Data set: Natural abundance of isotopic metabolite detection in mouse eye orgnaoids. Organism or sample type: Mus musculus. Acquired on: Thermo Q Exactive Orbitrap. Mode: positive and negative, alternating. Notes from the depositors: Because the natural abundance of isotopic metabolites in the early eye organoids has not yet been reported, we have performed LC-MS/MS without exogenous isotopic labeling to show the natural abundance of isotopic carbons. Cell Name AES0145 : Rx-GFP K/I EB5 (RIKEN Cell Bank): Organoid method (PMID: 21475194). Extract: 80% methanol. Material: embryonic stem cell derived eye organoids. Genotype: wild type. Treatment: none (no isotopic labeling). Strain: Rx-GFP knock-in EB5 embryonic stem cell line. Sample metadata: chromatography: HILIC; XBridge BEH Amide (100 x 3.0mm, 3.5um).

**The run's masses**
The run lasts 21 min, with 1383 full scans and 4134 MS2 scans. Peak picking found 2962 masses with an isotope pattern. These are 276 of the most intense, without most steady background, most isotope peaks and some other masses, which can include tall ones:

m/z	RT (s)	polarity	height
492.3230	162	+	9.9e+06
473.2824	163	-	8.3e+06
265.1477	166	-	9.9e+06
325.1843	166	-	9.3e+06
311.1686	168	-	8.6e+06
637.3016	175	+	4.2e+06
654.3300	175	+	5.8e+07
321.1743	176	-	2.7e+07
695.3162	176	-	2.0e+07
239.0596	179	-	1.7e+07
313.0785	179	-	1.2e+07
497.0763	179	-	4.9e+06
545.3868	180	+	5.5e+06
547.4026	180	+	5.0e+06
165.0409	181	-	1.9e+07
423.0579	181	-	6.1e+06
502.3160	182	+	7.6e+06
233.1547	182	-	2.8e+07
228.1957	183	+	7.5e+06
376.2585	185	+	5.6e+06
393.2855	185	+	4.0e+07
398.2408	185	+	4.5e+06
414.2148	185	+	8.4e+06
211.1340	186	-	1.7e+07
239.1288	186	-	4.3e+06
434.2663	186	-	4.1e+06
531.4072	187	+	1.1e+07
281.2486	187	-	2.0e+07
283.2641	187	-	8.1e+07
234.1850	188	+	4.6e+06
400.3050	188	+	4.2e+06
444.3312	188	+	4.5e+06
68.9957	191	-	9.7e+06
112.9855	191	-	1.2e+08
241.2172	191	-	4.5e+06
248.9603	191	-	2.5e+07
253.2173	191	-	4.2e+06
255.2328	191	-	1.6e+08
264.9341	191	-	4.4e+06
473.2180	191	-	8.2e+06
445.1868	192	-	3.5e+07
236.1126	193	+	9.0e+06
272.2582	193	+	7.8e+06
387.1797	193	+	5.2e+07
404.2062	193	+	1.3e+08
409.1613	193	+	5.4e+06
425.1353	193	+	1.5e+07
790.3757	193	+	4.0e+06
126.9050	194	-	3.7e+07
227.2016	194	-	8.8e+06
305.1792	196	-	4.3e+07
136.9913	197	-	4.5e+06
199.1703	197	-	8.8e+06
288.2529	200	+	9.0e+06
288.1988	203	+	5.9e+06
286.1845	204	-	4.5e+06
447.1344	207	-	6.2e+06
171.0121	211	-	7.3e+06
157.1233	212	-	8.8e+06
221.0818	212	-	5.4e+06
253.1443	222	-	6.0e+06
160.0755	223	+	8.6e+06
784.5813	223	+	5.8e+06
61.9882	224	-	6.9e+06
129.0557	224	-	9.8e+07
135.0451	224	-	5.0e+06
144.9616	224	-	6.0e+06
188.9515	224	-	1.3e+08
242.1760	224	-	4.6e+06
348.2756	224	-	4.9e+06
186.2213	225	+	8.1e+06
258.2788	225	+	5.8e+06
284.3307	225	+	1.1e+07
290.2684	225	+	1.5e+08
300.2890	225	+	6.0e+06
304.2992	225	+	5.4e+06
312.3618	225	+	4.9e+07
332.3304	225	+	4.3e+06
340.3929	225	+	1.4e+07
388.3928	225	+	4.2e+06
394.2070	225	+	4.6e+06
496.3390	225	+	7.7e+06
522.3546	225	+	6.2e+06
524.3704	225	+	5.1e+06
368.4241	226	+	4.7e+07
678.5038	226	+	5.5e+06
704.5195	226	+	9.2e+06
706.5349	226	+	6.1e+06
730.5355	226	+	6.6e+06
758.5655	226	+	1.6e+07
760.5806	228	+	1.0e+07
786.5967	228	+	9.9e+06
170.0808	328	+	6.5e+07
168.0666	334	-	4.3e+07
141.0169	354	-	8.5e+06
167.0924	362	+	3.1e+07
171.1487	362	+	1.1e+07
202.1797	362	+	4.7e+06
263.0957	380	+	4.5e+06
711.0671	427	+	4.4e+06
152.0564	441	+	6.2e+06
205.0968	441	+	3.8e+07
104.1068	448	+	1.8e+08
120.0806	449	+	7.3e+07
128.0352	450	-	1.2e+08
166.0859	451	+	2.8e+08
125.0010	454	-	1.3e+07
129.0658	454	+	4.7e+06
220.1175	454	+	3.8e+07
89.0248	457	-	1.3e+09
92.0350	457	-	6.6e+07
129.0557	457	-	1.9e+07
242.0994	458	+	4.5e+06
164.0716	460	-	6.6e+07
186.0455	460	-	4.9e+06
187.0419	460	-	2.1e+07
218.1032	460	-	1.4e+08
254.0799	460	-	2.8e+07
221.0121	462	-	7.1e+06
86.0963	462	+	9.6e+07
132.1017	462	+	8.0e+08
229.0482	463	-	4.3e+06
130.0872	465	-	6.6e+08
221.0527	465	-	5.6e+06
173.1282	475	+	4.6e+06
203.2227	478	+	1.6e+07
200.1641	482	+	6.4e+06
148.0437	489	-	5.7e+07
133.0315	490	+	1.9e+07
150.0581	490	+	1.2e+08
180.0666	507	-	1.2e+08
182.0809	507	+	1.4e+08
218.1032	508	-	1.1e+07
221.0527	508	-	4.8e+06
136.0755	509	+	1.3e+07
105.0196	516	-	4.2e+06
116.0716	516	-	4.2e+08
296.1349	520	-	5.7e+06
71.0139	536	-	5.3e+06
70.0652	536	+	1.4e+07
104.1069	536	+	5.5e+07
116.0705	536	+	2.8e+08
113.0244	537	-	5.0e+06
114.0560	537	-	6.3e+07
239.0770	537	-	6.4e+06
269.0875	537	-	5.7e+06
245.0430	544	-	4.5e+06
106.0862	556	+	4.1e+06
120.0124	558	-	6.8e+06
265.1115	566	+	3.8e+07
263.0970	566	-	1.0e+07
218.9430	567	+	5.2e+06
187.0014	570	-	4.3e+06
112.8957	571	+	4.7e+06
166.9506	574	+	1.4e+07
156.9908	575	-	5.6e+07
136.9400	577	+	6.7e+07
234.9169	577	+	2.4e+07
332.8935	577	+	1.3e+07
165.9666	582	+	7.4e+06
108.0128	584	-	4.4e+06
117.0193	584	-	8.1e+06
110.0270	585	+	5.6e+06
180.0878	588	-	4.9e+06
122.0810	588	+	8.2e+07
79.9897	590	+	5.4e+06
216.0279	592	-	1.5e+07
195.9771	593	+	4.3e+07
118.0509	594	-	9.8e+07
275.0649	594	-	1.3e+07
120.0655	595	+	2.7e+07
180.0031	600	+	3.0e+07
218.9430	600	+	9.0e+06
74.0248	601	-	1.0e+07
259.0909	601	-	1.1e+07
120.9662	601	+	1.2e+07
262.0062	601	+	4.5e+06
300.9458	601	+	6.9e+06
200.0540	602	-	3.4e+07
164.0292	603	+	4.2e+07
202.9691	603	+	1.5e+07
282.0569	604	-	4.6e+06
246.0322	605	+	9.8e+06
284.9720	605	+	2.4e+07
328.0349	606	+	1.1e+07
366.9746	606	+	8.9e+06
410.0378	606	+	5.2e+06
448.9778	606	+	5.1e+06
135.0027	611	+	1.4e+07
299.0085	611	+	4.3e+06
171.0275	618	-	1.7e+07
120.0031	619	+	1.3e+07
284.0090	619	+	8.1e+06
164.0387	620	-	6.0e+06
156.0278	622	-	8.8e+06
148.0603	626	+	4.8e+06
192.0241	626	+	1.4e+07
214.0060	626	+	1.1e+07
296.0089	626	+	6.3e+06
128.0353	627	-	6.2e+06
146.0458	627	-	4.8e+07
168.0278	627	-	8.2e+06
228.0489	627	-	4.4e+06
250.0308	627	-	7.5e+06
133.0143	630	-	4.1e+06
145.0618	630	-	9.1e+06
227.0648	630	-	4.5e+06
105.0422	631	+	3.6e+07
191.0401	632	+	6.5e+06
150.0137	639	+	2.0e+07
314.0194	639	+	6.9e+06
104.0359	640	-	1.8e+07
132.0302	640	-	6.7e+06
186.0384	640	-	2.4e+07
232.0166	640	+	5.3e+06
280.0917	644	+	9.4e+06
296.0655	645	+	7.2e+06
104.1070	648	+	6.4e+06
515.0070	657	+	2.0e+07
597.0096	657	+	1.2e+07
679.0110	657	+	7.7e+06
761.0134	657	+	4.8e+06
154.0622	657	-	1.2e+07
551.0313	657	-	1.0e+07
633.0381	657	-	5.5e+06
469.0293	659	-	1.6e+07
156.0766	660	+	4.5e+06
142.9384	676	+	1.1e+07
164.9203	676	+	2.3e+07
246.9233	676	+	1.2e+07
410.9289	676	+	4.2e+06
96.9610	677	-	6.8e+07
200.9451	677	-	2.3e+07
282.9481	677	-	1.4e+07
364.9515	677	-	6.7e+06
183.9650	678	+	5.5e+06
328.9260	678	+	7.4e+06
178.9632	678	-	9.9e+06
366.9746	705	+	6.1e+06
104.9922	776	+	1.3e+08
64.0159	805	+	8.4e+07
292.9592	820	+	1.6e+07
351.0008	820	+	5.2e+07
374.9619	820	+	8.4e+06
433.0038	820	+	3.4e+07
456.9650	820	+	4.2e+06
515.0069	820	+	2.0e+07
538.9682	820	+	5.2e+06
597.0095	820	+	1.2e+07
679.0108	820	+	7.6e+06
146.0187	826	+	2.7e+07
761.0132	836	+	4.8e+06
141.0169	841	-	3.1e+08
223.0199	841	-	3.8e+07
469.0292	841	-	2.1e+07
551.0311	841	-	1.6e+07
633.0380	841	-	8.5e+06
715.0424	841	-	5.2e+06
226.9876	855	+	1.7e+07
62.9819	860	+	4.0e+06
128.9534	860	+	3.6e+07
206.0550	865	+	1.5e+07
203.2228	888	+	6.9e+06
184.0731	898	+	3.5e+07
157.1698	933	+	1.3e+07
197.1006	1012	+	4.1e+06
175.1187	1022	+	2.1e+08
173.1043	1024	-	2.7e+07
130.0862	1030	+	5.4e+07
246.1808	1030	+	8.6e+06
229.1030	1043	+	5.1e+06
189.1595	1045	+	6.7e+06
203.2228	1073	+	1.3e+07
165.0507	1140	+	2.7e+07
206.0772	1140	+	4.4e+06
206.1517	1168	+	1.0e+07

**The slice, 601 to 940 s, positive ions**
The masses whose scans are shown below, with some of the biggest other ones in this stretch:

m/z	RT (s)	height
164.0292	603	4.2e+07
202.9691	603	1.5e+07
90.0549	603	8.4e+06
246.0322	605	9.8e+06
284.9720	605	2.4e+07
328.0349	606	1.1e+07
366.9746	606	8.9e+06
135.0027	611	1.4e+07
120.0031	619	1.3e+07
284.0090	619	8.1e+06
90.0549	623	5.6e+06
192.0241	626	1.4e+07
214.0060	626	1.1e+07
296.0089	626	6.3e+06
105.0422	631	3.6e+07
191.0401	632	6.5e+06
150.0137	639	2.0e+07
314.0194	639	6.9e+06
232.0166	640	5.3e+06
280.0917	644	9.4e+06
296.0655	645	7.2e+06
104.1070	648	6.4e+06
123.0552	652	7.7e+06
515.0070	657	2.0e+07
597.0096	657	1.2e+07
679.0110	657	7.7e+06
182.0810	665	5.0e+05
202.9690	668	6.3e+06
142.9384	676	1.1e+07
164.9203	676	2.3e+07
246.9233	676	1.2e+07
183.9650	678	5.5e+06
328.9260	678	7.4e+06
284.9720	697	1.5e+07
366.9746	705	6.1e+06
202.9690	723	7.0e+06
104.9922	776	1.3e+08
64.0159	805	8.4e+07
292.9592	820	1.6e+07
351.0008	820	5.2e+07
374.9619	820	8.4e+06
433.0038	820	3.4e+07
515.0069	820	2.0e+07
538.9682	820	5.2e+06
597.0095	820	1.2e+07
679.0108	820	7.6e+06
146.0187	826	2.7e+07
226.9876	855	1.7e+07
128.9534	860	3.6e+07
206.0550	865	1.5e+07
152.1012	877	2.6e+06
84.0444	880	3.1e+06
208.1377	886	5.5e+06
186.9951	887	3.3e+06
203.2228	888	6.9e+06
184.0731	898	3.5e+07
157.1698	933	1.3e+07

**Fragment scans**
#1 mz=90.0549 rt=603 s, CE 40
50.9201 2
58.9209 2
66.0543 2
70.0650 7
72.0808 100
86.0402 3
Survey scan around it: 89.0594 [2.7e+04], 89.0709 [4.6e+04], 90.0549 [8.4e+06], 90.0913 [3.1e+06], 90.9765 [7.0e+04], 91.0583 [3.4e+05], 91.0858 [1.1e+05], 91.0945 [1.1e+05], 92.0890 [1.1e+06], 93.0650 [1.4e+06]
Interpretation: Tentative composition C3H8NO2+. Some main peaks are unassigned, so the spectrum may be mixed.

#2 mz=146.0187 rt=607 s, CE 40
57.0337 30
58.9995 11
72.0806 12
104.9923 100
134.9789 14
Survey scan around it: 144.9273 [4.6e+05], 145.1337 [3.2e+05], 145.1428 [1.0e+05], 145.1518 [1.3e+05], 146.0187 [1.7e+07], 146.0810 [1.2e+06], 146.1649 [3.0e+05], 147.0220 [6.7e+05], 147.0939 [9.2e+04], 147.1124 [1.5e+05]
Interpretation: No annotation.

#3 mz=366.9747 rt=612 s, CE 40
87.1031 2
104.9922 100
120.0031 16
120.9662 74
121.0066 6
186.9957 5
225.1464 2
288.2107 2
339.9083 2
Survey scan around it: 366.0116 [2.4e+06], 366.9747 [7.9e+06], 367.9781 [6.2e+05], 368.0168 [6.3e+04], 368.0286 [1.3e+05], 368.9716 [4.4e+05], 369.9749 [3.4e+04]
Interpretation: Likely salt cluster ion: C6H12O10PNa4+.

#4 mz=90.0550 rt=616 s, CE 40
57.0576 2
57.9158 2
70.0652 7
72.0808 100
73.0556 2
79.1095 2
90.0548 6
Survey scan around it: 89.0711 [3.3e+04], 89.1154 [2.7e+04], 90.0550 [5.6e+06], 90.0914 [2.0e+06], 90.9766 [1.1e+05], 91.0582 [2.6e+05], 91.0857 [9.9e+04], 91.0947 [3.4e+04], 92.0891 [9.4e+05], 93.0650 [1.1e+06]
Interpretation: Tentative composition C3H8NO2+. Some main peaks are unassigned, so the spectrum may be mixed.

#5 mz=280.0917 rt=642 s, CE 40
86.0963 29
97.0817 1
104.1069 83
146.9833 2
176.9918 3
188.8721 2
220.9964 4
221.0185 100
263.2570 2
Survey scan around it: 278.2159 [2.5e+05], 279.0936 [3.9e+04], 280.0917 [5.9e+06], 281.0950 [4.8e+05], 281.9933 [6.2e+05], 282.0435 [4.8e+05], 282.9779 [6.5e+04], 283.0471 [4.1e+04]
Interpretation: Level 2: Glycero-3-phosphocholine | C8H20NO6P | [M+Na]+ | C[N+](C)(C)CCOP(=O)([O-])OCC(O)CO.
Assigned peaks: 86.0963 = C5H12N+; 104.1069 = C5H14NO+ choline; 146.9833 = C4H4O4P+; 176.9918 = C3H7NaO5P+; 221.0185 = C5H11NaO6P+ from *CCOP(=O)([O-])OCC(O)CO

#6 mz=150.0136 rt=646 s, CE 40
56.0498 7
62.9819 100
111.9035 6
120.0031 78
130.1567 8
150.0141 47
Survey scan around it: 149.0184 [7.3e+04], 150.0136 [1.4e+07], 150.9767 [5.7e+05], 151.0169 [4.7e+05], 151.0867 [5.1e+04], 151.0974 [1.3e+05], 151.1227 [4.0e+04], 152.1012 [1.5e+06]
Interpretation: Mass differences fit CH2O to 120.0031.

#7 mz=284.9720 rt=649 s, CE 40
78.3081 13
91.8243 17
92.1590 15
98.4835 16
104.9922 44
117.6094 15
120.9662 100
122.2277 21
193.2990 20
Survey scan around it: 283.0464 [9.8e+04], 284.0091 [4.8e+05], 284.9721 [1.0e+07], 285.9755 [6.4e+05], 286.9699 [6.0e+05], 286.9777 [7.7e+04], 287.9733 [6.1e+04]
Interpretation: Likely salt cluster ion: C4H9O8PNa3+.

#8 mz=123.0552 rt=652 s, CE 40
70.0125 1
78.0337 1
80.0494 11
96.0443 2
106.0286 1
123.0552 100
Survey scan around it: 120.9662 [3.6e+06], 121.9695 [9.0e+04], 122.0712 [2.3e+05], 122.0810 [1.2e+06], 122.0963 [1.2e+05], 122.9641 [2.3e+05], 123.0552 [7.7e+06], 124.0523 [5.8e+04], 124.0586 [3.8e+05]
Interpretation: Tentatively Nicotinamide, NC(=O)c1cccnc1 (C6H6N2O, [M+H]+).
Assigned peaks: 78.0337 = C5H4N+; 80.0494 = C5H6N+; 96.0443 = C5H6NO+; 106.0286 = C6H4NO+; 123.0552 = C6H7N2O+ (precursor)
Candidates for C6H6N2O [M+H]+, with the chance of each: Nicotinamide, NC(=O)c1cccnc1: 0.61; not listed: 0.39

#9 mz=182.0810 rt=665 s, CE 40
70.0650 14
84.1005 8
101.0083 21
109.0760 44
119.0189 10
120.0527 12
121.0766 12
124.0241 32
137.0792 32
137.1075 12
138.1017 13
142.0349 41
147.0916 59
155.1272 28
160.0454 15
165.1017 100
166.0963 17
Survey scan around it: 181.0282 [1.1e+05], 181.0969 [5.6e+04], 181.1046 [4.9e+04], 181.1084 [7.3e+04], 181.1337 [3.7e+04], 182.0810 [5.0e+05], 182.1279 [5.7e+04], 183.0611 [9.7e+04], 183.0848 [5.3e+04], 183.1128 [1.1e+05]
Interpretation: Fragments with one fitting formula: 147.0916 C9H11N2+, 109.0760 C6H9N2+, 70.0650 C4H8N+.

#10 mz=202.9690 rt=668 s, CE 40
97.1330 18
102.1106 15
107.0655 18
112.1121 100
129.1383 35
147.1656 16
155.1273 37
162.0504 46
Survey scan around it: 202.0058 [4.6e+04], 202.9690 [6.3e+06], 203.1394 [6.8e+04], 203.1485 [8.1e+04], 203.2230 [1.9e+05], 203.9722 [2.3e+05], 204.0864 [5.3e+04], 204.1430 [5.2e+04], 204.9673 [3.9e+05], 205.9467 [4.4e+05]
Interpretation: Not annotated.

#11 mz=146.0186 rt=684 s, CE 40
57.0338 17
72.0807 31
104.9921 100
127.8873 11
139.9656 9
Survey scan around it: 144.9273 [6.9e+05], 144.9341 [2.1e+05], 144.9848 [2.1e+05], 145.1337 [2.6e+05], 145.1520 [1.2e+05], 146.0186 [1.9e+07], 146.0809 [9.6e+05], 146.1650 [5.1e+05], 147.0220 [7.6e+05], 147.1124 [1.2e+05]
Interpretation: Unassigned.

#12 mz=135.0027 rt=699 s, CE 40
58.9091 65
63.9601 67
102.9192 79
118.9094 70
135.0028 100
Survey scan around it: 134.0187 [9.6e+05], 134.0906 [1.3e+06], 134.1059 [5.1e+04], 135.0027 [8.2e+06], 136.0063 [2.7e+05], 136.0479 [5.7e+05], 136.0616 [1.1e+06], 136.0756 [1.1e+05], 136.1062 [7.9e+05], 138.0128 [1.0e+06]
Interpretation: Likely inorganic or metal-containing ion.

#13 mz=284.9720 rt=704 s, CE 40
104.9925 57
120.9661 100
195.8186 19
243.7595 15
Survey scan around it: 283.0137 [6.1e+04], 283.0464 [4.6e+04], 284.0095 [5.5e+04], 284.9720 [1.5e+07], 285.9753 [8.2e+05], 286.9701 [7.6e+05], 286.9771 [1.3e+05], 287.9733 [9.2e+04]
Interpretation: Likely inorganic or metal-containing ion.

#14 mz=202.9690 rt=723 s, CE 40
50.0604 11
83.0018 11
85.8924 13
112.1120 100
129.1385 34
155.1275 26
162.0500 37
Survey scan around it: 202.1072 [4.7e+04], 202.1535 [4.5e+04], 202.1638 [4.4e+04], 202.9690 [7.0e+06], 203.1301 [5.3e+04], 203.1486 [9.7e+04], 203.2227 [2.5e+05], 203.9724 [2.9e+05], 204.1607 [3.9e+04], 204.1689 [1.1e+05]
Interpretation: No annotation.

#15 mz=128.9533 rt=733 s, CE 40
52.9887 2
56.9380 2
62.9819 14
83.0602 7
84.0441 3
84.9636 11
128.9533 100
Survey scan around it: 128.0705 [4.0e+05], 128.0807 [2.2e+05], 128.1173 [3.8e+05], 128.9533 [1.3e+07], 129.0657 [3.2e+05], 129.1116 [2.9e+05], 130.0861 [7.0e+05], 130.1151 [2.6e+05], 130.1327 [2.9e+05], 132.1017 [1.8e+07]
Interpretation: Likely inorganic or metal-containing ion.

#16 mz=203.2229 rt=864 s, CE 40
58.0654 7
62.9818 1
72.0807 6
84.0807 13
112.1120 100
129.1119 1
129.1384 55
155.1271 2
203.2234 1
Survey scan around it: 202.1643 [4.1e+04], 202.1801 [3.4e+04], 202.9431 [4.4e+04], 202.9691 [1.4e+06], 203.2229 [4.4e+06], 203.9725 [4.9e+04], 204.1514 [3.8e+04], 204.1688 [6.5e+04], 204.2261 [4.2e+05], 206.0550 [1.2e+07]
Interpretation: The ion is C10H27N4+. Some main peaks are unassigned, so the spectrum may be mixed.

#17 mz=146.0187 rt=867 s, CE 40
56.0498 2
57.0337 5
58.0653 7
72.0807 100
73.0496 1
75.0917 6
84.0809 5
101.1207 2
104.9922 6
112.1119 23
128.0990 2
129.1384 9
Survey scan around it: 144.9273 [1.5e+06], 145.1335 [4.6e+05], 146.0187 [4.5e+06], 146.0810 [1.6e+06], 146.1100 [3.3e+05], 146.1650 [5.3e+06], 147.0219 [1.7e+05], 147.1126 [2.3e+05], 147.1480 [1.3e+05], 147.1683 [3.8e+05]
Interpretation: Unknown. The spectrum may be mixed.

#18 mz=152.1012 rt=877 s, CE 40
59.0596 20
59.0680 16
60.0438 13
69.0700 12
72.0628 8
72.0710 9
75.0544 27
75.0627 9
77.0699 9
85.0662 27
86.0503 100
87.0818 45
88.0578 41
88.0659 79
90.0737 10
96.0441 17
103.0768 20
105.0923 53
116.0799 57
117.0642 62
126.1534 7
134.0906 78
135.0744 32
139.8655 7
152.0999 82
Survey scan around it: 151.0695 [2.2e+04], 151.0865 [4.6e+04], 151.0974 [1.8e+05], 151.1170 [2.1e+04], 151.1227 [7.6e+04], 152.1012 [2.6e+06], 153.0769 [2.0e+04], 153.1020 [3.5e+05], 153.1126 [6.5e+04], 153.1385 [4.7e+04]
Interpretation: Mass differences fit NH3 to 135.0744, H2O to 134.0906, H2O + NH3 to 117.0642, 2 H2O to 116.0799. Fragments with one fitting formula: 60.0438 C2H6NO+.

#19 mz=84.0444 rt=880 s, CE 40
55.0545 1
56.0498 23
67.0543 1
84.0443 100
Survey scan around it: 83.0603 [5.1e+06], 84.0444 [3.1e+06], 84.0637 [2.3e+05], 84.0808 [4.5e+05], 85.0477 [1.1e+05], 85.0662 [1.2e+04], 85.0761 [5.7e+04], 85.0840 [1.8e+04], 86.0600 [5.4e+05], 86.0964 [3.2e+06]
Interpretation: Likely formula C4H5NO ([M+H]+, ion C4H6NO+).
Assigned peaks: 56.0498 = C3H6N+; 84.0443 = C4H6NO+ (precursor)

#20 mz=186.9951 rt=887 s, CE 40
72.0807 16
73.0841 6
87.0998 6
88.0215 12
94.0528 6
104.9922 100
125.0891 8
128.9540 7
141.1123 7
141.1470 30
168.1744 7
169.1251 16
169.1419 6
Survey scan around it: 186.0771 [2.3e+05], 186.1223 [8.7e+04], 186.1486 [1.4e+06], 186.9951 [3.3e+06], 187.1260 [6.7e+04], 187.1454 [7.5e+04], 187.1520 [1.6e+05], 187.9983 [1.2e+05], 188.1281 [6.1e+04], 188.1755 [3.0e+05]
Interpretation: Unknown.

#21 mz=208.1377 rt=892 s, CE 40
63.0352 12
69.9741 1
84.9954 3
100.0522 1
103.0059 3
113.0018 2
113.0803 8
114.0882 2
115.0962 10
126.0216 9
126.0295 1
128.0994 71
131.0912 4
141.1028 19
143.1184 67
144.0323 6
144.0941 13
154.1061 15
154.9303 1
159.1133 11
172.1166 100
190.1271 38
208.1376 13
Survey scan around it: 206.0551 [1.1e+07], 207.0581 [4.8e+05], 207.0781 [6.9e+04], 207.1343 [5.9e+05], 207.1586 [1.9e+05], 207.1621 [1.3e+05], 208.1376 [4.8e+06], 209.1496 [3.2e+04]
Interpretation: Mass differences fit H2O to 190.1271, 2 H2O to 172.1166, 3 H2O to 154.1061.

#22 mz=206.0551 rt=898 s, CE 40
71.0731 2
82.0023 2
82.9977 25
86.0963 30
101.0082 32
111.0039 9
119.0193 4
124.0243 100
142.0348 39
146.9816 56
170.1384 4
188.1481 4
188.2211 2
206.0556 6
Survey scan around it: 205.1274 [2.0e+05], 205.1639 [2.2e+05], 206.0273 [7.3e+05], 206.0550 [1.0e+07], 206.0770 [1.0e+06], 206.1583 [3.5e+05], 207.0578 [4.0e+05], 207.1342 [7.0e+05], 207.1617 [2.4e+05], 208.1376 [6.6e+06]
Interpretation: Tentative composition C5H14NNaO4P+.

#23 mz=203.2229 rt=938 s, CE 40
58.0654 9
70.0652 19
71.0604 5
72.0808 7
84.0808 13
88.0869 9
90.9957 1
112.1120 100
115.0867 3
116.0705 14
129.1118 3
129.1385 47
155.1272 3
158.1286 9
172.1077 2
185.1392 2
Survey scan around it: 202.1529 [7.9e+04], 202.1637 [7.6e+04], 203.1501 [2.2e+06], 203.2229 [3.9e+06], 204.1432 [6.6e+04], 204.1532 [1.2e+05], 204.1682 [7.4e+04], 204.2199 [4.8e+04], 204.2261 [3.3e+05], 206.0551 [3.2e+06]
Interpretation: Neutral formula C10H26N4 ([M+H]+); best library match Spermine, SMILES NCCCNCCCCNCCCN. Compound class: Organic nitrogen compounds / Organonitrogen compounds.
Assigned peaks: 58.0654 = C3H8N+; 70.0652 = C4H8N+; 72.0808 = C4H10N+; 84.0808 = C5H10N+; 129.1385 = C7H17N2+ from *CCCCNCCCN

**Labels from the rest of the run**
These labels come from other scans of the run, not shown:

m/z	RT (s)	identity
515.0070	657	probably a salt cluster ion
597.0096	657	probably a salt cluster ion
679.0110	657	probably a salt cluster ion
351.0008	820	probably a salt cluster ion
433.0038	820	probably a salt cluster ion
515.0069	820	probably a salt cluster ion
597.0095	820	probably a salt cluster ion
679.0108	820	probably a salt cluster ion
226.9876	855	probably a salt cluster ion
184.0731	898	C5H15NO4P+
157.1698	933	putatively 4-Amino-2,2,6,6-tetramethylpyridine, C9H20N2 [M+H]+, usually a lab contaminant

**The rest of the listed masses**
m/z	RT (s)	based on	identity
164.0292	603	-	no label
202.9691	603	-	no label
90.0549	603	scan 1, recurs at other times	tentatively C3H8NO2+ (the spectrum may be mixed) (perhaps background, or a peak's tail)
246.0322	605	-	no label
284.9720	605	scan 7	probably a salt cluster ion
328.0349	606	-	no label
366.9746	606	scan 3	probably a salt cluster ion
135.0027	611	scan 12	probably an inorganic or metal-containing ion
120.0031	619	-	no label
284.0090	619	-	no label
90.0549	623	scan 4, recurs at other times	tentatively C3H8NO2+ (the spectrum may be mixed) (perhaps background, or a peak's tail)
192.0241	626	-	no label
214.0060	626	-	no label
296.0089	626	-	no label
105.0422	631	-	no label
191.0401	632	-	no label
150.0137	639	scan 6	no label
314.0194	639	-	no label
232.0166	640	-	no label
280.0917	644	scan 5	putatively Glycero-3-phosphocholine, C8H20NO6P [M+Na]+
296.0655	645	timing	probably [M+K]+ of the molecule that gives 280.0917 (putatively Glycero-3-phosphocholine)
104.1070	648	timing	probably an in-source fragment of the molecule that gives 280.0917 (putatively Glycero-3-phosphocholine)
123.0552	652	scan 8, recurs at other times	tentatively Nicotinamide, C6H6N2O [M+H]+ (perhaps background, or a peak's tail)
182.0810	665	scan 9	no label
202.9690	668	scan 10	no label
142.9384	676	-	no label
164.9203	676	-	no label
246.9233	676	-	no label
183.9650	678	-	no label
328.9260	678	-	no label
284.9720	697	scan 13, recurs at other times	probably an inorganic or metal-containing ion (perhaps background, or a peak's tail)
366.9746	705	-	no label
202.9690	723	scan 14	no label
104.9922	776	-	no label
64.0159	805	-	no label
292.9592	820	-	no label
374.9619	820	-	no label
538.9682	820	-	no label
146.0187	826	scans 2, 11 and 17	no label
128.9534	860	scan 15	probably an inorganic or metal-containing ion
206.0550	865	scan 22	tentatively C5H14NNaO4P+
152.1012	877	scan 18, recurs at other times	no label (perhaps background, or a peak's tail)
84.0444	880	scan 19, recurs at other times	probably C4H5NO [M+H]+ (perhaps background, or a peak's tail)
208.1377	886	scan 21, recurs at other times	no label (perhaps background, or a peak's tail)
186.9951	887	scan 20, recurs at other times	no label (perhaps background, or a peak's tail)
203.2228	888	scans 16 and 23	putatively Spermine, C10H26N4 [M+H]+

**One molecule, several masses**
- At 644 s, 3 masses probably come from one molecule, putatively Glycero-3-phosphocholine (C8H20NO6P): 280.0917 [M+Na]+, 296.0655 [M+K]+ and 104.1070 fragment.